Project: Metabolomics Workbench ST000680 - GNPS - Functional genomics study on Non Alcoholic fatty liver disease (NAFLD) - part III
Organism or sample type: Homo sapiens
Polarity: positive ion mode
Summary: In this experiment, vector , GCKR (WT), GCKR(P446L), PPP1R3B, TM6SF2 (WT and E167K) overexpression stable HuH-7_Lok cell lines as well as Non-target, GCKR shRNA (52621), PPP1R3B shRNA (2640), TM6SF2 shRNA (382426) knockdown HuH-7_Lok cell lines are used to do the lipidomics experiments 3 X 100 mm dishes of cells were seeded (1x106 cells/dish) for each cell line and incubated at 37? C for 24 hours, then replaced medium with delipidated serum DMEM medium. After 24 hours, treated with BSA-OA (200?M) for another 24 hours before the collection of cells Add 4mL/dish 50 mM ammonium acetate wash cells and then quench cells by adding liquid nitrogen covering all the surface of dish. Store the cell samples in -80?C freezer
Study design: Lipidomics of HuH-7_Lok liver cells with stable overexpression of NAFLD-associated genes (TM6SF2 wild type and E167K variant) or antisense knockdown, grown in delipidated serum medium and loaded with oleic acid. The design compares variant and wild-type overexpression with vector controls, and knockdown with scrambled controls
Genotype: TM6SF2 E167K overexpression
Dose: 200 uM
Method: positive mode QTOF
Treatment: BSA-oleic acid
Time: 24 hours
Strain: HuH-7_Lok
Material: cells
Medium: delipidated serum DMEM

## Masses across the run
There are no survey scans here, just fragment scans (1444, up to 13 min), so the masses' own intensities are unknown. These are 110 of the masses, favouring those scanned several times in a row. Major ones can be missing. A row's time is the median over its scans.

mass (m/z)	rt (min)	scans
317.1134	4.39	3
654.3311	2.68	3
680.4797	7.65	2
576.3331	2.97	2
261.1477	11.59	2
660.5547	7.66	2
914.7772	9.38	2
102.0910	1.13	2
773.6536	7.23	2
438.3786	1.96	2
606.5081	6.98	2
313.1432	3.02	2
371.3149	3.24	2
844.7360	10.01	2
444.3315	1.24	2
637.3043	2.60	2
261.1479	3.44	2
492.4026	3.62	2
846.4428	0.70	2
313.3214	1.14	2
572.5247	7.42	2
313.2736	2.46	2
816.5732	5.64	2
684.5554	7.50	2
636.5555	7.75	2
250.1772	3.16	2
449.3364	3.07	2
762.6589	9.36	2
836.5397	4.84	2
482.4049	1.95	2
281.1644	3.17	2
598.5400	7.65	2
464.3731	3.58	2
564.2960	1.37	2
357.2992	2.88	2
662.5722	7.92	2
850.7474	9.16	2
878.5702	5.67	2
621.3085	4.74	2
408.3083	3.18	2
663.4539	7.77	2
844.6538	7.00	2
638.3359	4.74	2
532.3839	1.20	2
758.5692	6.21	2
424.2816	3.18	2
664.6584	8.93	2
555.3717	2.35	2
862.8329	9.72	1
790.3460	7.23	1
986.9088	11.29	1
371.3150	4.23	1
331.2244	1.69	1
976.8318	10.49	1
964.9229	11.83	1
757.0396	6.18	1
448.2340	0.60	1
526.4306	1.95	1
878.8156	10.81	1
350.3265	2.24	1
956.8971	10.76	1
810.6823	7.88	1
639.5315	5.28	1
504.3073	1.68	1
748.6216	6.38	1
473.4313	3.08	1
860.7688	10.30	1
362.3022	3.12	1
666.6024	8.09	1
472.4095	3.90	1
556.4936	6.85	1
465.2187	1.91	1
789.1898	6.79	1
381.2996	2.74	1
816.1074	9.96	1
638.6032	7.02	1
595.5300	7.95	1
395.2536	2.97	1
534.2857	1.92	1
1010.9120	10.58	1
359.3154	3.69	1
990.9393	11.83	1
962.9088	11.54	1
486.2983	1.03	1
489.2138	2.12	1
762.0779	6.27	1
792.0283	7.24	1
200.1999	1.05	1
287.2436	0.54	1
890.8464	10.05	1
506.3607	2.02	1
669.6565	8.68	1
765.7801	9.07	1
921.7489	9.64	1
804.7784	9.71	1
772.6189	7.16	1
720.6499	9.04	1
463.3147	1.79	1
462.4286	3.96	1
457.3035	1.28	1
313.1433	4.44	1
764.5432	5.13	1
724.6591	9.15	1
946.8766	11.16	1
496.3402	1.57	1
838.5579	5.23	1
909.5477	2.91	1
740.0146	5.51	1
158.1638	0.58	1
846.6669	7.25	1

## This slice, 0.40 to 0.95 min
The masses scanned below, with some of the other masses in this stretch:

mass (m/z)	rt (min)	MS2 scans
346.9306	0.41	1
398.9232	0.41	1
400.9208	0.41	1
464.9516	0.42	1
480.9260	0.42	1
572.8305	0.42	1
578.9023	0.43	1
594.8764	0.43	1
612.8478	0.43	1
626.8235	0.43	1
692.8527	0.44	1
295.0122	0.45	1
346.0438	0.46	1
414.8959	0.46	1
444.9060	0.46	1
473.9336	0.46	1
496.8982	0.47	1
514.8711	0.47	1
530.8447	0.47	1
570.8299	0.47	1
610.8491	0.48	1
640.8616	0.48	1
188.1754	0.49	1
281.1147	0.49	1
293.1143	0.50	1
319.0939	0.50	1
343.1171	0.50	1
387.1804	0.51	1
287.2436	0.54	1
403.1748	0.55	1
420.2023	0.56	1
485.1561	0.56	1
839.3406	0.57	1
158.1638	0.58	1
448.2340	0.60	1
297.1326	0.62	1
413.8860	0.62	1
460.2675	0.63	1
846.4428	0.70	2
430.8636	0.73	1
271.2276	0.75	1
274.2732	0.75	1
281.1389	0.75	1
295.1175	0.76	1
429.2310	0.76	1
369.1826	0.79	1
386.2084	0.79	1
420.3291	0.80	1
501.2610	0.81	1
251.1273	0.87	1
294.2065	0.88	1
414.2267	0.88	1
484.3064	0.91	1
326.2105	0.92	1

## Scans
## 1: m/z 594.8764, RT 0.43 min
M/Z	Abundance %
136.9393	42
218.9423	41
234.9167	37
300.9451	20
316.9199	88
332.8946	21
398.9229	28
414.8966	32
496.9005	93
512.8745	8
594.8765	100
Reads as inorganic or metal-containing ion. Confidence 0.80.

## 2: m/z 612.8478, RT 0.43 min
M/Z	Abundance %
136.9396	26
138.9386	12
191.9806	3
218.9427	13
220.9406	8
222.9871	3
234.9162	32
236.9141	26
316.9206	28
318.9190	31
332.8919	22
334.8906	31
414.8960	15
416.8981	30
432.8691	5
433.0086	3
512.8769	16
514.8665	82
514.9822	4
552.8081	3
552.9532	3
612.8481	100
Reads as inorganic or metal-containing ion. Confidence 0.80.

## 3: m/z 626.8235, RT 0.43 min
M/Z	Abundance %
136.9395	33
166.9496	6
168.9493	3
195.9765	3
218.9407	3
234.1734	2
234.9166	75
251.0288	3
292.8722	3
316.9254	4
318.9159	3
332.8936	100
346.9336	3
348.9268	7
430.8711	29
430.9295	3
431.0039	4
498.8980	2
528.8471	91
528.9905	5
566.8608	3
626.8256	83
Reads as inorganic or metal-containing ion. Confidence 0.80.

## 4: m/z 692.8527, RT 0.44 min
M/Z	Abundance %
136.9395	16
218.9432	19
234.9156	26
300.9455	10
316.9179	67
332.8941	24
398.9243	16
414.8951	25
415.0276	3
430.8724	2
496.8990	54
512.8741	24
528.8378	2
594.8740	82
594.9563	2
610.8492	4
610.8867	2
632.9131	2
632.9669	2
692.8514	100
Reads as inorganic or metal-containing ion. Confidence 0.80.

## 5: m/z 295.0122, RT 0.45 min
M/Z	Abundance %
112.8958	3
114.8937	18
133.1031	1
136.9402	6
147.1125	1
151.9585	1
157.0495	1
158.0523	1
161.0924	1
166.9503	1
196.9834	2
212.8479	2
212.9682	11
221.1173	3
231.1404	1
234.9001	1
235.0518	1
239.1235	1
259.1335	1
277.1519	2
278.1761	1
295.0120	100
Reads as inorganic or metal-containing ion. A better scan would help confirm this. Confidence 0.78.

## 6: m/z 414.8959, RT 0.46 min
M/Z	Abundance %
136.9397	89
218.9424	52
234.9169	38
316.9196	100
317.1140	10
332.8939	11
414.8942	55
Reads as inorganic or metal-containing ion. Confidence 0.80.

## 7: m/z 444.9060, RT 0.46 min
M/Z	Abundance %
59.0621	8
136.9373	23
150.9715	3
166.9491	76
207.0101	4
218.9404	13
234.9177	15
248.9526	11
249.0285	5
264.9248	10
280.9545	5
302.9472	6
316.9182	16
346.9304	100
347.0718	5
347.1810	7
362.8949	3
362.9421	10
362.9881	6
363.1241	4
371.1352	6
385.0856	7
Reads as inorganic or metal-containing ion. A better scan would help confirm this. Confidence 0.73.

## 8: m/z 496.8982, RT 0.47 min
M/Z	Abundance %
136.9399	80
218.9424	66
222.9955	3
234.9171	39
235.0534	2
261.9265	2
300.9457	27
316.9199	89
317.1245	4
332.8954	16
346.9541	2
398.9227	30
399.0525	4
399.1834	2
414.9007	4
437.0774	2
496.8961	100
Reads as inorganic or metal-containing ion. Confidence 0.80.

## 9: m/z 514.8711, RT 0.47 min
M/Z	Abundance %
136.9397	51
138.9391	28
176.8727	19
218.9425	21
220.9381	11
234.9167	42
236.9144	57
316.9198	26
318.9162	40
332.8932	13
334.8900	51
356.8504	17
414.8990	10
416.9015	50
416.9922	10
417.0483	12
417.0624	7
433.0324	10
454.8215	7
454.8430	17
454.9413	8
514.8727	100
Reads as inorganic or metal-containing ion. Confidence 0.80.

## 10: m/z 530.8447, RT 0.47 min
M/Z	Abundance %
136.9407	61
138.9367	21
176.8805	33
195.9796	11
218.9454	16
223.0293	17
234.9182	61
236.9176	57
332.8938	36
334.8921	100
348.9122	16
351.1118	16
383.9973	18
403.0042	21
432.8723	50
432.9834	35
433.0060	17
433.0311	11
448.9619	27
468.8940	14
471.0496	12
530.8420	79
Reads as inorganic or metal-containing ion. Confidence 0.80.

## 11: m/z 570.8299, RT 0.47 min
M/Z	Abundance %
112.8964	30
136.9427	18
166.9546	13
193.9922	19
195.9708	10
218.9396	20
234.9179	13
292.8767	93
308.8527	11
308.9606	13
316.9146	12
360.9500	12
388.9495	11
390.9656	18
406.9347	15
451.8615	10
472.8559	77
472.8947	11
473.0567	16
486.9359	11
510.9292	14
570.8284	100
Reads as inorganic or metal-containing ion. A better scan would help confirm this. Confidence 0.53.

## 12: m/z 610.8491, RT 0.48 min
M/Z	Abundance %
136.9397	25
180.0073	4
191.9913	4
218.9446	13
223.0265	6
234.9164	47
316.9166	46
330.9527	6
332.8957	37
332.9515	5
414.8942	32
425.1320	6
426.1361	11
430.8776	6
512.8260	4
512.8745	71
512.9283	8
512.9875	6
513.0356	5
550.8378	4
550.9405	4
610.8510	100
Reads as inorganic or metal-containing ion. Confidence 0.80.

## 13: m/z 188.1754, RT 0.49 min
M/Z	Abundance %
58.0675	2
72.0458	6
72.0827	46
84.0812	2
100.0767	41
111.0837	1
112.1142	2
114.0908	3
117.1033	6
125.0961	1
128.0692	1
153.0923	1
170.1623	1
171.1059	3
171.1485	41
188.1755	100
The ion is C9H22N3O+. A better scan would help confirm this. Confidence 0.98.
Peak formulas, by exact mass:
188.1755 = C9H22N3O+ precursor
171.1485 = C9H19N2O+ (NH3 lost)
114.0908 = C6H12NO+ (C3H10N2 lost)
100.0767 = C5H10NO+ (C4H12N2 lost)

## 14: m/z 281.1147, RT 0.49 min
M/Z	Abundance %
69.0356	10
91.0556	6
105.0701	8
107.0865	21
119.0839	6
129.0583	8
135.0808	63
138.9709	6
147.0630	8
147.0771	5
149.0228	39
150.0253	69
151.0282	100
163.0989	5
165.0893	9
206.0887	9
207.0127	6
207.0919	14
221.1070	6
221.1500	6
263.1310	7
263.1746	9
Ion formula probably C13H17N2O5+. This spectrum alone may not be enough to confirm it. Confidence 0.78.
Possible structures for C13H16N2O5 [M+H]+ (probability):
53% H-phe-asp-oh, NC(Cc1ccccc1)C(=O)NC(CC(=O)O)C(=O)O
47% none of these
Peak formulas, by exact mass:
149.0228 = C8H5O3+
147.0771 = C5H11N2O3+
135.0808 = C9H11O+
107.0865 = C8H11+
105.0701 = C8H9+

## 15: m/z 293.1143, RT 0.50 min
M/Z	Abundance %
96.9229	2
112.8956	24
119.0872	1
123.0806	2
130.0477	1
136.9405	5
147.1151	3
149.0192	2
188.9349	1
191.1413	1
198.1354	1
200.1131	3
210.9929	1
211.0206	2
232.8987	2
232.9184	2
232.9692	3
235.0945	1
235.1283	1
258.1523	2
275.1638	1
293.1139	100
Reads as inorganic or metal-containing ion. A better scan would help confirm this. Confidence 0.77.

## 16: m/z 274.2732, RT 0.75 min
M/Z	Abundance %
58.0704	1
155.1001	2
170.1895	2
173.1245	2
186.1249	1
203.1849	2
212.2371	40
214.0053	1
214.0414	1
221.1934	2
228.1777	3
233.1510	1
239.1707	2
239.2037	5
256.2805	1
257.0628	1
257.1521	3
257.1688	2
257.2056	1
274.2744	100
Ion formula probably C16H36NO2+. Confidence 0.84.
Peak formulas, by exact mass:
274.2744 = C16H36NO2+ precursor
212.2371 = C14H30N+ (C2H6O2 lost)
170.1895 = C11H24N+

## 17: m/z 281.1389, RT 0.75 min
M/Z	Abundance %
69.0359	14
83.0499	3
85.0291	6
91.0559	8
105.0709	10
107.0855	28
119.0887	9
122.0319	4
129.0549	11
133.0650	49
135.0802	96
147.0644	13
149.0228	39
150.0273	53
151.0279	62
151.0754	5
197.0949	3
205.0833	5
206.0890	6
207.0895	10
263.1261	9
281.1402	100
C15H21O5+; most likely C15H20O5 as [M+H]+. No structure assigned. Confidence 0.74.
Peak formulas, by exact mass:
281.1402 = C15H21O5+ precursor
263.1261 = C15H19O4+ (H2O lost)
151.0754 = C9H11O2+
149.0228 = C8H5O3+
147.0644 = C6H11O4+
135.0802 = C9H11O+
133.0650 = C9H9O+
129.0549 = C6H9O3+
107.0855 = C8H11+
85.0291 = C4H5O2+

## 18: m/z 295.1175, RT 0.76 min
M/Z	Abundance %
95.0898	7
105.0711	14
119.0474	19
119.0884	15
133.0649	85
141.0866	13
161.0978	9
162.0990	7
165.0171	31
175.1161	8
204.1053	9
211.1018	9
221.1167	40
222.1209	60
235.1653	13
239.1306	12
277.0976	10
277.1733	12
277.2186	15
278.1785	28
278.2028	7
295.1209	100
Losses from the precursor: C2H2O3 to 221.1167, C6H10O5 to 133.0649.

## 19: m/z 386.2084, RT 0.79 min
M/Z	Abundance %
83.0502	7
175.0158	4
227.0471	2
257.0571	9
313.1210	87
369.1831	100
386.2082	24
Ion formula probably C19H33NO5P+. Confidence 0.57.
Peak formulas, by exact mass:
386.2082 = C19H33NO5P+ precursor
369.1831 = C19H30O5P+ (NH3 lost)
313.1210 = C15H22O5P+ (C4H11N lost)
257.0571 = C11H14O5P+
175.0158 = C6H8O4P+

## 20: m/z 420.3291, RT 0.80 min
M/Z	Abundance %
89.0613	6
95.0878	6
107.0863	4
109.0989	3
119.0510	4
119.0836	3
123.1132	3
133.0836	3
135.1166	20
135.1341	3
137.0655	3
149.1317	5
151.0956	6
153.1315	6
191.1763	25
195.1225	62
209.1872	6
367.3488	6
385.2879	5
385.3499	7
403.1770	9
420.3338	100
Small ions: 149.1317 C11H17+, 135.1166 C10H15+, 107.0863 C8H11+.

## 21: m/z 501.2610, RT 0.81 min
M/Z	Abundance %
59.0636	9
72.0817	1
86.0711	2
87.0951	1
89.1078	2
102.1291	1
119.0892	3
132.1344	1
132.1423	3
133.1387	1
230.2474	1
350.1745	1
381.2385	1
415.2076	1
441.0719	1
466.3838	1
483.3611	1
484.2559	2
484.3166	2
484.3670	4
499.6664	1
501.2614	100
Small ions: 89.1078 C4H13N2+, 72.0817 C4H10N+.

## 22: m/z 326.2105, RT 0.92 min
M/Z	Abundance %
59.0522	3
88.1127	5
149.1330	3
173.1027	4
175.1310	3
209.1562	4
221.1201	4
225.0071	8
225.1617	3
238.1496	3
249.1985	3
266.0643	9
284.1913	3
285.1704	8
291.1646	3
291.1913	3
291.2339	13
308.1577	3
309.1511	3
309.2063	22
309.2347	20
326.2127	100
Ion formula probably C21H28NO2+.

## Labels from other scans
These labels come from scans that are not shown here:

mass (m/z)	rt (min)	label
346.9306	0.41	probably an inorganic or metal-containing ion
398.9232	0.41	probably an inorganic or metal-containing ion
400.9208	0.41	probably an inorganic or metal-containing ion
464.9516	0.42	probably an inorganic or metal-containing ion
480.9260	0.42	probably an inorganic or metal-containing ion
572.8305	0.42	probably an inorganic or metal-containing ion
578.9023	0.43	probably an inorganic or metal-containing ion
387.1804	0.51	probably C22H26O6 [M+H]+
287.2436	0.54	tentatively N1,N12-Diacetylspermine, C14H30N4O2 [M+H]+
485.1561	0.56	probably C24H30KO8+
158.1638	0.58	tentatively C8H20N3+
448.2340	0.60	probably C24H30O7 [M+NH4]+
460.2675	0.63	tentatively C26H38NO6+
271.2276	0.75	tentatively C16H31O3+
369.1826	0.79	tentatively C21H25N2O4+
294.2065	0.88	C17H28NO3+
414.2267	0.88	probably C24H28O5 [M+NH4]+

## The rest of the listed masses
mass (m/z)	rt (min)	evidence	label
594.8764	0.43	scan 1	probably an inorganic or metal-containing ion
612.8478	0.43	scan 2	probably an inorganic or metal-containing ion
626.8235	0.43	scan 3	probably an inorganic or metal-containing ion
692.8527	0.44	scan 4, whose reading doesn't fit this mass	unknown
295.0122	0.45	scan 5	probably an inorganic or metal-containing ion
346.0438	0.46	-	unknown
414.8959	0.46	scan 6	probably an inorganic or metal-containing ion
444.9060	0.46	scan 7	probably an inorganic or metal-containing ion
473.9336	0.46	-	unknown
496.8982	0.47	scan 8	probably an inorganic or metal-containing ion
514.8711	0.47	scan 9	probably an inorganic or metal-containing ion
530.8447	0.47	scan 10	probably an inorganic or metal-containing ion
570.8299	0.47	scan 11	probably an inorganic or metal-containing ion
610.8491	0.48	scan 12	probably an inorganic or metal-containing ion
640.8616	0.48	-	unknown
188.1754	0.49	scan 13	probably C9H22N3O+
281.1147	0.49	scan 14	tentatively C13H17N2O5+
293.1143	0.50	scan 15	probably an inorganic or metal-containing ion
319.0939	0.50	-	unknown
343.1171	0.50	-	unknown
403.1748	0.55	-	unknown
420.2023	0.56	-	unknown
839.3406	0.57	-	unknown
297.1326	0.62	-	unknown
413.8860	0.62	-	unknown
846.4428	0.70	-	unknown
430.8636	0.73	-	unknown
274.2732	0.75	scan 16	tentatively C16H36NO2+
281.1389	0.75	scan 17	probably C15H20O5 [M+H]+
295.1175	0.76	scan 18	unknown
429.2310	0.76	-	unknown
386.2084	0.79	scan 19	tentatively C19H33NO5P+
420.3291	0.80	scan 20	unknown
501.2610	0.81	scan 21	unknown
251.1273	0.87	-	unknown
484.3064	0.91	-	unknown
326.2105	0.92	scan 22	tentatively C21H28NO2+